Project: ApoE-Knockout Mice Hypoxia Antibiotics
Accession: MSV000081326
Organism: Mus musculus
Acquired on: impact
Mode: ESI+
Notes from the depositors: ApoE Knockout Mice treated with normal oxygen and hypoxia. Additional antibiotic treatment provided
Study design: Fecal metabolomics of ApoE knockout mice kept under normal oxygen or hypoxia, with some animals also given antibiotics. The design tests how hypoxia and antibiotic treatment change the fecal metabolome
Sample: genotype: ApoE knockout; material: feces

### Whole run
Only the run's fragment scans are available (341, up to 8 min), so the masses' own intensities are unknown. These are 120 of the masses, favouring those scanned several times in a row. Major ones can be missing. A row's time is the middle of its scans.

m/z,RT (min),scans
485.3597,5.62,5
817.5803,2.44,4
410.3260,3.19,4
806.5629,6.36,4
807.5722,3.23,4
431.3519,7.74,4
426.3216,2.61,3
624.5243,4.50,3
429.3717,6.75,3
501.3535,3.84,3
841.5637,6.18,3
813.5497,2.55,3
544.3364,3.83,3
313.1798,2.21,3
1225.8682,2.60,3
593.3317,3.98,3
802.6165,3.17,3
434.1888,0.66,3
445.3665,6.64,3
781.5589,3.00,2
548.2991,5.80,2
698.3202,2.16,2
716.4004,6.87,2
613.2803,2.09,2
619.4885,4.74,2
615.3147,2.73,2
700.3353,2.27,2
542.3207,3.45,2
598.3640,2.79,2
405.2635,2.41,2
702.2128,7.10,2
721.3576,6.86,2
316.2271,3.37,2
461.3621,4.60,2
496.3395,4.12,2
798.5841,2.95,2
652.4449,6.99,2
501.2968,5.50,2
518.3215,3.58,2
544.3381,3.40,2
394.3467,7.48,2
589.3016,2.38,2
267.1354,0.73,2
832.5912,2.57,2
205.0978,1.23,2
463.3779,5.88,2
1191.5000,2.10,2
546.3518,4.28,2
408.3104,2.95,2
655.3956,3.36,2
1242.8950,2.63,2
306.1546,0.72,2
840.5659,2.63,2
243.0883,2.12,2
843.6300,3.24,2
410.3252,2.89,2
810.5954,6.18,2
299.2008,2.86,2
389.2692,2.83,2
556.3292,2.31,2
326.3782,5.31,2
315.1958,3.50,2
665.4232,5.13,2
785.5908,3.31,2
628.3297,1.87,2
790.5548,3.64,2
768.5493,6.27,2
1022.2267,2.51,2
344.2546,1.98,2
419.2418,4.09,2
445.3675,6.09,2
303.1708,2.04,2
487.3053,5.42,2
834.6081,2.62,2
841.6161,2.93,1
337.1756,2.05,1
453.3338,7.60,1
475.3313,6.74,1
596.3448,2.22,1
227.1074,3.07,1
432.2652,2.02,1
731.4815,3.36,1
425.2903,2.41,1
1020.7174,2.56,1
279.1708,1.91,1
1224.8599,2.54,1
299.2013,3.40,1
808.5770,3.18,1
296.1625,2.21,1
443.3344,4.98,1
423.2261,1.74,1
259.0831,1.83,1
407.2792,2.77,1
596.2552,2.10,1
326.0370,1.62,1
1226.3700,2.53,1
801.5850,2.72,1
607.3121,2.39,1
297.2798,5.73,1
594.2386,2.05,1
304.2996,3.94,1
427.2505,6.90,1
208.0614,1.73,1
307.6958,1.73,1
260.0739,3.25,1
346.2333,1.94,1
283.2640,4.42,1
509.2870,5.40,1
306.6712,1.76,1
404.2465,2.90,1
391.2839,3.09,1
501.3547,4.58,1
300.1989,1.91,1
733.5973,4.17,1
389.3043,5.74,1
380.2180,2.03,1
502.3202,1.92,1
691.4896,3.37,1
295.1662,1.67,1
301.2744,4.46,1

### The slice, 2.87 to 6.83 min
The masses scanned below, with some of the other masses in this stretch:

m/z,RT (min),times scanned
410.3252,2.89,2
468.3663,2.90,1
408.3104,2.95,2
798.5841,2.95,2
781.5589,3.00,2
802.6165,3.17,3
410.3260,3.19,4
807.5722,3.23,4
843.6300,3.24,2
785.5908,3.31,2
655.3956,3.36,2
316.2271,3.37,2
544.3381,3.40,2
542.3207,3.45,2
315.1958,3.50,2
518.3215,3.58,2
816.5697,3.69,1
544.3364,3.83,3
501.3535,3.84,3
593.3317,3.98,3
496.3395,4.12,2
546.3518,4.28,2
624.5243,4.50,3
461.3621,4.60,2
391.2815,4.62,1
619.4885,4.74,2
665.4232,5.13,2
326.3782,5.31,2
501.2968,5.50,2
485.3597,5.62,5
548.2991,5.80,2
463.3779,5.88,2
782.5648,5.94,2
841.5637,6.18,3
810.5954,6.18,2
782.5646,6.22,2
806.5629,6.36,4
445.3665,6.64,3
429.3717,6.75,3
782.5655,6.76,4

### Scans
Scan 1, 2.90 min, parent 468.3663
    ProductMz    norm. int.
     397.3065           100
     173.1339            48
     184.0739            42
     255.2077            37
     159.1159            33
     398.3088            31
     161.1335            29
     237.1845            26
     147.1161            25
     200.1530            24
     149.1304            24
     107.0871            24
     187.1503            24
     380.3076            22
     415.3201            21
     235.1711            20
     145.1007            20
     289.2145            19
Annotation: Fragments with one fitting formula: 161.1335 C12H17+, 107.0871 C8H11+. Formula: undetermined. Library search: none.

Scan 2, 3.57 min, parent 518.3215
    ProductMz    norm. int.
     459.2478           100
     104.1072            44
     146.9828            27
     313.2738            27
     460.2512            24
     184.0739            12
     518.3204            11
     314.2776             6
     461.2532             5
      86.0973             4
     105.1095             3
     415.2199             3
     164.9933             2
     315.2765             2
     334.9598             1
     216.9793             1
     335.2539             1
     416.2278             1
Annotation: C24H50NO7P, [M+Na]+: LPC 16:0 or an isomer (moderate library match).
Annotated peaks: m/z 518.3204 C24H50NNaO7P+ (precursor) | m/z 459.2478 C21H41NaO7P+ (loss of C3H9N) | m/z 415.2199 C19H37NaO6P+ (loss of C5H13NO) | m/z 313.2738 C19H37O3+ | m/z 146.9828 C2H5NaO4P+ | m/z 104.1072 C5H14NO+ | m/z 86.0973 C5H12N+

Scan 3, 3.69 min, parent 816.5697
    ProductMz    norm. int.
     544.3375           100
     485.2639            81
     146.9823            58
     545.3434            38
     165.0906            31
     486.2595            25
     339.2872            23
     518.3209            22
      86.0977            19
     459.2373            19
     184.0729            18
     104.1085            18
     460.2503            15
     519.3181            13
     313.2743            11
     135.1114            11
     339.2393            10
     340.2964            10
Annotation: Fragments with one fitting formula: 104.1085 C5H14NO+, 86.0977 C5H12N+. Often a marker: 104.1085 (choline); isomers are possible. Formula: undetermined. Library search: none.

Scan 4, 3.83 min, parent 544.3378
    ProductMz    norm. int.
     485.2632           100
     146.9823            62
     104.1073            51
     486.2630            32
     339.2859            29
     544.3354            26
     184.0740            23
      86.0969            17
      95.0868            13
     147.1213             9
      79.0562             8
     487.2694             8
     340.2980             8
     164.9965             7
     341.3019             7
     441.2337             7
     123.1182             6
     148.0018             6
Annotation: Likely formula C26H52NO7P ([M+Na]+, ion C26H52NNaO7P+). (p = 0.93). Likely class: Glycerophospholipids.
Annotated peaks: m/z 544.3354 C26H52NNaO7P+ (precursor) | m/z 486.2630 C22H42NNaO7P+ (loss of C4H10) | m/z 485.2632 C23H43NaO7P+ (loss of C3H9N) | m/z 339.2859 C19H40NaO3+ | m/z 164.9965 C4H6O5P+ | m/z 146.9823 C2H5NaO4P+ | m/z 123.1182 C9H15+ | m/z 104.1073 C5H14NO+ | m/z 95.0868 C7H11+ | m/z 86.0969 C5H12N+

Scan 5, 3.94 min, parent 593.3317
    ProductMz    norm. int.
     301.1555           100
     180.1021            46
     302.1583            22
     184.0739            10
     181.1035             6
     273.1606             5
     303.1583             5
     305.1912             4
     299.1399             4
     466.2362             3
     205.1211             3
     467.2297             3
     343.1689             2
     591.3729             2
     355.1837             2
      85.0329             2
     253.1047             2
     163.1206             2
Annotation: Likely formula C33H44N4O6 ([M+H]+, ion C33H45N4O6+). (p = 0.95). Likely class: Tetrapyrroles and derivatives.
Annotated peaks: m/z 301.1555 C17H21N2O3+ | m/z 273.1606 C16H21N2O2+ | m/z 180.1021 C10H14NO2+
Ranked candidates for C33H44N4O6 [M+H]+: Urobilinogen, CCC1=C(C)C(Cc2[nH]c(Cc3[nH]c(CC4NC(=O)C(C)=C4CC)c(C)c3CCC(=O)O)c(CCC(=O)O)c2C)NC1=O 0.45 | none of these 0.55

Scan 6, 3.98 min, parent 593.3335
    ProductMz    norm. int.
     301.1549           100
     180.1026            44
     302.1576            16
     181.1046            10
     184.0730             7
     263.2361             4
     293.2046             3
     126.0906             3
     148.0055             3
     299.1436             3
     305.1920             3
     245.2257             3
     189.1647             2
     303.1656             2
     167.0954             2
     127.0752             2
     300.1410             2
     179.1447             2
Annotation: Composition C33H45N4O6+; not identified further. (p = 1.00).
Annotated peaks: m/z 301.1549 C17H21N2O3+ | m/z 263.2361 C18H31O+ | m/z 180.1026 C10H14NO2+

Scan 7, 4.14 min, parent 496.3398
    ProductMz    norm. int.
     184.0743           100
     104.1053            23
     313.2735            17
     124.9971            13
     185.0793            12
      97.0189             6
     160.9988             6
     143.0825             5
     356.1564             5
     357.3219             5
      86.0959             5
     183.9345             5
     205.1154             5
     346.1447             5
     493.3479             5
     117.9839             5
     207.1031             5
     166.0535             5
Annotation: Composition C24H51NO7P+; not identified further. (p = 0.99). Likely class: Glycerophospholipids.
Annotated peaks: m/z 313.2735 C19H37O3+ (loss of C5H14NO4P) | m/z 207.1031 C12H15O3+ | m/z 160.9988 C5H6O4P+ | m/z 86.0959 C5H12N+

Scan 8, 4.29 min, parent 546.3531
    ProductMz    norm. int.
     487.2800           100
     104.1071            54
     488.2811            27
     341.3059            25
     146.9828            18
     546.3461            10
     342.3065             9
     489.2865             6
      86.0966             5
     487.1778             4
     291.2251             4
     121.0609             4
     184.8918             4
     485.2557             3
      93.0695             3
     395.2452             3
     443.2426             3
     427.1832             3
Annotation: [M+Na]+ of C26H54NO7P. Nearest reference: LPC 18:0; the fit is partial.
Annotated peaks: m/z 487.2800 C23H45NaO7P+ (loss of C3H9N) | m/z 341.3059 C21H41O3+ | m/z 146.9828 C2H5NaO4P+ | m/z 104.1071 C5H14NO+ | m/z 86.0966 C5H12N+

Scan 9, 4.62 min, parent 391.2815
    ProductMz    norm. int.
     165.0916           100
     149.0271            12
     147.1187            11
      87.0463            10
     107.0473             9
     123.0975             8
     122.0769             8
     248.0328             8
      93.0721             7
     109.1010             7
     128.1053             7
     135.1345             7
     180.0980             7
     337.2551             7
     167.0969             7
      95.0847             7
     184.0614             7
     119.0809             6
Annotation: Best ion formula, uncertain: C24H39O4+. (p = 0.59).
Annotated peaks: m/z 337.2551 C24H33O+ (loss of 3 H2O) | m/z 165.0916 C10H13O2+ | m/z 109.1010 C8H13+ | m/z 95.0847 C7H11+
Ranked candidates for C24H38O4 [M+H]+: 9'-Carboxy-alpha-chromanol, Cc1c(C)c2c(c(C)c1O)CCC(C)(CCCC(C)CCCC(C)C(=O)O)O2 0.40 | none of these 0.60

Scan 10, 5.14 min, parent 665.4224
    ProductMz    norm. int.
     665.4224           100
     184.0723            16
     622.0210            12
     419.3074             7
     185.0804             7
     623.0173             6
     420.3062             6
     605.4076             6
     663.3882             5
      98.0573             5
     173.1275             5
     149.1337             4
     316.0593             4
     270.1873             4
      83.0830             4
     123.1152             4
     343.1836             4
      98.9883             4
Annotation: Fragments with one fitting formula: 149.1337 C11H17+. Formula: undetermined. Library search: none.

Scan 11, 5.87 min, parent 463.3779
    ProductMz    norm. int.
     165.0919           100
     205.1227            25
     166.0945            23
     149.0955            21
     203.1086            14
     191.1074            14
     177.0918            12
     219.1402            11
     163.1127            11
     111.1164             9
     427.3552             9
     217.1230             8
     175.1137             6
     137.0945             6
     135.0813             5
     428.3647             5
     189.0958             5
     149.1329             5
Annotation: Likely formula C29H50O4 ([M+H]+, ion C29H51O4+). (p = 0.96).
Annotated peaks: m/z 427.3552 C29H47O2+ (loss of 2 H2O) | m/z 219.1402 C14H19O2+ | m/z 217.1230 C14H17O2+ | m/z 205.1227 C13H17O2+ | m/z 203.1086 C13H15O2+ | m/z 191.1074 C12H15O2+ | m/z 177.0918 C11H13O2+ | m/z 165.0919 C10H13O2+ | m/z 163.1127 C11H15O+ | m/z 149.1329 C11H17+ | m/z 149.0955 C10H13O+ | m/z 135.0813 C9H11O+ | m/z 111.1164 C8H15+
Ranked candidates for C29H50O4 [M+H]+: Cc1c(C)c2c(c(C)c1O)CCC(C)(CCCC(C)CCCC(C)(O)CCCC(C)(C)O)O2 0.22 | Cc1c(C)c2c(c(C)c1O)CCC(C)(CCCC(C)CC(O)CC(C)CCCC(C)(C)O)O2 0.05 | CC1=C(C)C(=O)C(CCC(C)(O)CCCC(C)CCCC(C)CCCC(C)CO)=C(C)C1=O 0.04 | none of these 0.69

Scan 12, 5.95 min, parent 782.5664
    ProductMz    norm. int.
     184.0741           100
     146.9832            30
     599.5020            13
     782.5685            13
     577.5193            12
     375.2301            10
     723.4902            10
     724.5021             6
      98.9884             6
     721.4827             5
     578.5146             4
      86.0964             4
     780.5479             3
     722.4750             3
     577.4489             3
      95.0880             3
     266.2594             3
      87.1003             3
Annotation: Composition C42H82NNaO8P+; not identified further. (p = 0.97).
Annotated peaks: m/z 782.5685 C42H82NNaO8P+ (precursor) | m/z 723.4902 C39H73NaO8P+ (loss of C3H9N) | m/z 86.0964 C5H12N+

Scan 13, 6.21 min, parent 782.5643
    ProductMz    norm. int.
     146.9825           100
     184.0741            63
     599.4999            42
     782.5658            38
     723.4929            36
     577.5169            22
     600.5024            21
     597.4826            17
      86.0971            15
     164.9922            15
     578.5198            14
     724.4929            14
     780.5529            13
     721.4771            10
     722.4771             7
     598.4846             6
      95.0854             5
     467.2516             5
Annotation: Likely formula C42H82NO8P ([M+Na]+, ion C42H82NNaO8P+). (p = 0.94).
Annotated peaks: m/z 782.5658 C42H82NNaO8P+ (precursor) | m/z 724.4929 C38H72NNaO8P+ (loss of C4H10) | m/z 723.4929 C39H73NaO8P+ (loss of C3H9N) | m/z 467.2516 C23H41NaO6P+ | m/z 164.9922 C2H7NaO5P+ | m/z 146.9825 C2H5NaO4P+ | m/z 95.0854 C7H11+ | m/z 86.0971 C5H12N+

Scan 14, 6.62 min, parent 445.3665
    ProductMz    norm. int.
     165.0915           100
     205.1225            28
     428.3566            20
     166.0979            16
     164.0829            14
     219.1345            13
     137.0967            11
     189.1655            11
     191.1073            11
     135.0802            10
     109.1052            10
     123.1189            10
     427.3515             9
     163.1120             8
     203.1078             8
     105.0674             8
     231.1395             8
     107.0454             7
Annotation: Composition C29H49O3+; not identified further. (p = 0.96).
Annotated peaks: m/z 231.1395 C15H19O2+ | m/z 205.1225 C13H17O2+ | m/z 203.1078 C13H15O2+ | m/z 191.1073 C12H15O2+ | m/z 189.1655 C14H21+ | m/z 165.0915 C10H13O2+ | m/z 163.1120 C11H15O+ | m/z 137.0967 C9H13O+ | m/z 135.0802 C9H11O+

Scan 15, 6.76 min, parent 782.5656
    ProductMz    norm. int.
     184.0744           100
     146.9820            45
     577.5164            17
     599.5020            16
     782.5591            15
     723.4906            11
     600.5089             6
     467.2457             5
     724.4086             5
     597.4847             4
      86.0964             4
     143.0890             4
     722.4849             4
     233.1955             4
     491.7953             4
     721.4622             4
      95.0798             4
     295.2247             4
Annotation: Composition C42H82NNaO8P+; not identified further. (p = 0.97). Likely class: Glycerophospholipids.
Annotated peaks: m/z 782.5591 C42H82NNaO8P+ (precursor) | m/z 723.4906 C39H73NaO8P+ (loss of C3H9N) | m/z 146.9820 C2H5NaO4P+ | m/z 86.0964 C5H12N+

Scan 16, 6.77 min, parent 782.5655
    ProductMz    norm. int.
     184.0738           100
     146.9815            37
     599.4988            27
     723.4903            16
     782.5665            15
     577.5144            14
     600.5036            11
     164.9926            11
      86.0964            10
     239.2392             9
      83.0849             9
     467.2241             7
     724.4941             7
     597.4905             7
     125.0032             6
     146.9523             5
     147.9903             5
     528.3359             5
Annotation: Composition C42H82NNaO8P+; not identified further. (p = 0.97). Likely class: Glycerophospholipids.
Annotated peaks: m/z 782.5665 C42H82NNaO8P+ (precursor) | m/z 723.4903 C39H73NaO8P+ (loss of C3H9N) | m/z 239.2392 C16H31O+ | m/z 164.9926 C2H7NaO5P+ | m/z 146.9815 C2H5NaO4P+ | m/z 86.0964 C5H12N+ | m/z 83.0849 C6H11+

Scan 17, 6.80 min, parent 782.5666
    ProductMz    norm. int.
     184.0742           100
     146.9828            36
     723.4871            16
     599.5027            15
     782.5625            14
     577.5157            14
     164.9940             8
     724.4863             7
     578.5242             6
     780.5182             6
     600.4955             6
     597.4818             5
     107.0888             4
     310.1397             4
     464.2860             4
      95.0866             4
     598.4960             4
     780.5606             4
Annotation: Composition C42H82NNaO8P+; not identified further. (p = 0.97).
Annotated peaks: m/z 782.5625 C42H82NNaO8P+ (precursor) | m/z 724.4863 C38H72NNaO8P+ (loss of C4H10) | m/z 600.4955 C36H67NNaO4+ (loss of C6H15O4P) | m/z 146.9828 C2H5NaO4P+

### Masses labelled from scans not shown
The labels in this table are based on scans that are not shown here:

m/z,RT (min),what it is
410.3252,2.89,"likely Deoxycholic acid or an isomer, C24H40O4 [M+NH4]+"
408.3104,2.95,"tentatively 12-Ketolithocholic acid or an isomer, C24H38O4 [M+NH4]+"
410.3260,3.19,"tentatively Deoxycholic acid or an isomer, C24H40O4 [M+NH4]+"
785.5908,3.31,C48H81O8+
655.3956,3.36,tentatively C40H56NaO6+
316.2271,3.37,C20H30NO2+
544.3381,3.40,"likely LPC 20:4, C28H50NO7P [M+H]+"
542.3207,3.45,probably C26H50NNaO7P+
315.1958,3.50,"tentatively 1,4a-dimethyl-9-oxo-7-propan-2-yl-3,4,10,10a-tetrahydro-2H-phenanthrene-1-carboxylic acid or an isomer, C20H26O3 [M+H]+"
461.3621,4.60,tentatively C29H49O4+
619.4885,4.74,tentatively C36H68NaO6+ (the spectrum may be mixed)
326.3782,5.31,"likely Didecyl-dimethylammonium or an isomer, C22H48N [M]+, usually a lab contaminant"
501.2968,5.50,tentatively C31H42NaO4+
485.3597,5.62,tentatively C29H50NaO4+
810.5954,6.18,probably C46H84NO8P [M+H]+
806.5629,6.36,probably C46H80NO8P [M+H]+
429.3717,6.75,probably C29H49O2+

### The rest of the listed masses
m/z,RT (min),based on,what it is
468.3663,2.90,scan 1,unlabelled
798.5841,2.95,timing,probably [2M+NH4]+ of the molecule that gives 408.3104 (tentatively 12-Ketolithocholic acid or an isomer)
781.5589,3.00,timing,probably [2M+H]+ of the molecule that gives 408.3104 (tentatively 12-Ketolithocholic acid or an isomer)
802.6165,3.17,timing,probably [2M+NH4]+ of the molecule that gives 410.3260 (tentatively Deoxycholic acid or an isomer)
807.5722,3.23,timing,probably [2M+Na]+ of the molecule that gives 410.3260 (tentatively Deoxycholic acid or an isomer)
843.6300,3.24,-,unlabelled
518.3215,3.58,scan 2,"tentatively LPC 16:0 or an isomer, C24H50NO7P [M+Na]+"
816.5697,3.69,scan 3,unlabelled
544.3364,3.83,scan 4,probably C26H52NO7P [M+Na]+
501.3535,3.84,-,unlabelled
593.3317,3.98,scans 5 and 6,probably C33H44N4O6 [M+H]+
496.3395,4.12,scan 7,C24H51NO7P+
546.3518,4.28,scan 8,"tentatively LPC 18:0 or an isomer, C26H54NO7P [M+Na]+"
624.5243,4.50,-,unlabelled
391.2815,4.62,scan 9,tentatively C24H39O4+
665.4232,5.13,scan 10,unlabelled
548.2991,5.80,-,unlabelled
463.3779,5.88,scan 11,probably C29H50O4 [M+H]+
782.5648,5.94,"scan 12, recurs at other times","C42H82NNaO8P+ (perhaps background, or a peak's tail)"
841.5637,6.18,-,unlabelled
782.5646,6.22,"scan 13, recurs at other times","probably C42H82NO8P [M+Na]+ (perhaps background, or a peak's tail)"
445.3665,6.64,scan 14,C29H49O3+
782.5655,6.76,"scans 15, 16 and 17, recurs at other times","C42H82NNaO8P+ (perhaps background, or a peak's tail)"

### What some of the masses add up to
- At 2.95 min, 3 masses probably come from one molecule, tentatively 12-Ketolithocholic acid or an isomer (C24H38O4): 408.3104 [M+NH4]+, 781.5589 [2M+H]+ and 798.5841 [2M+NH4]+.
- At 3.19 min, 3 masses probably come from one molecule, tentatively Deoxycholic acid or an isomer (C24H40O4): 410.3260 [M+NH4]+, 807.5722 [2M+Na]+ and 802.6165 [2M+NH4]+.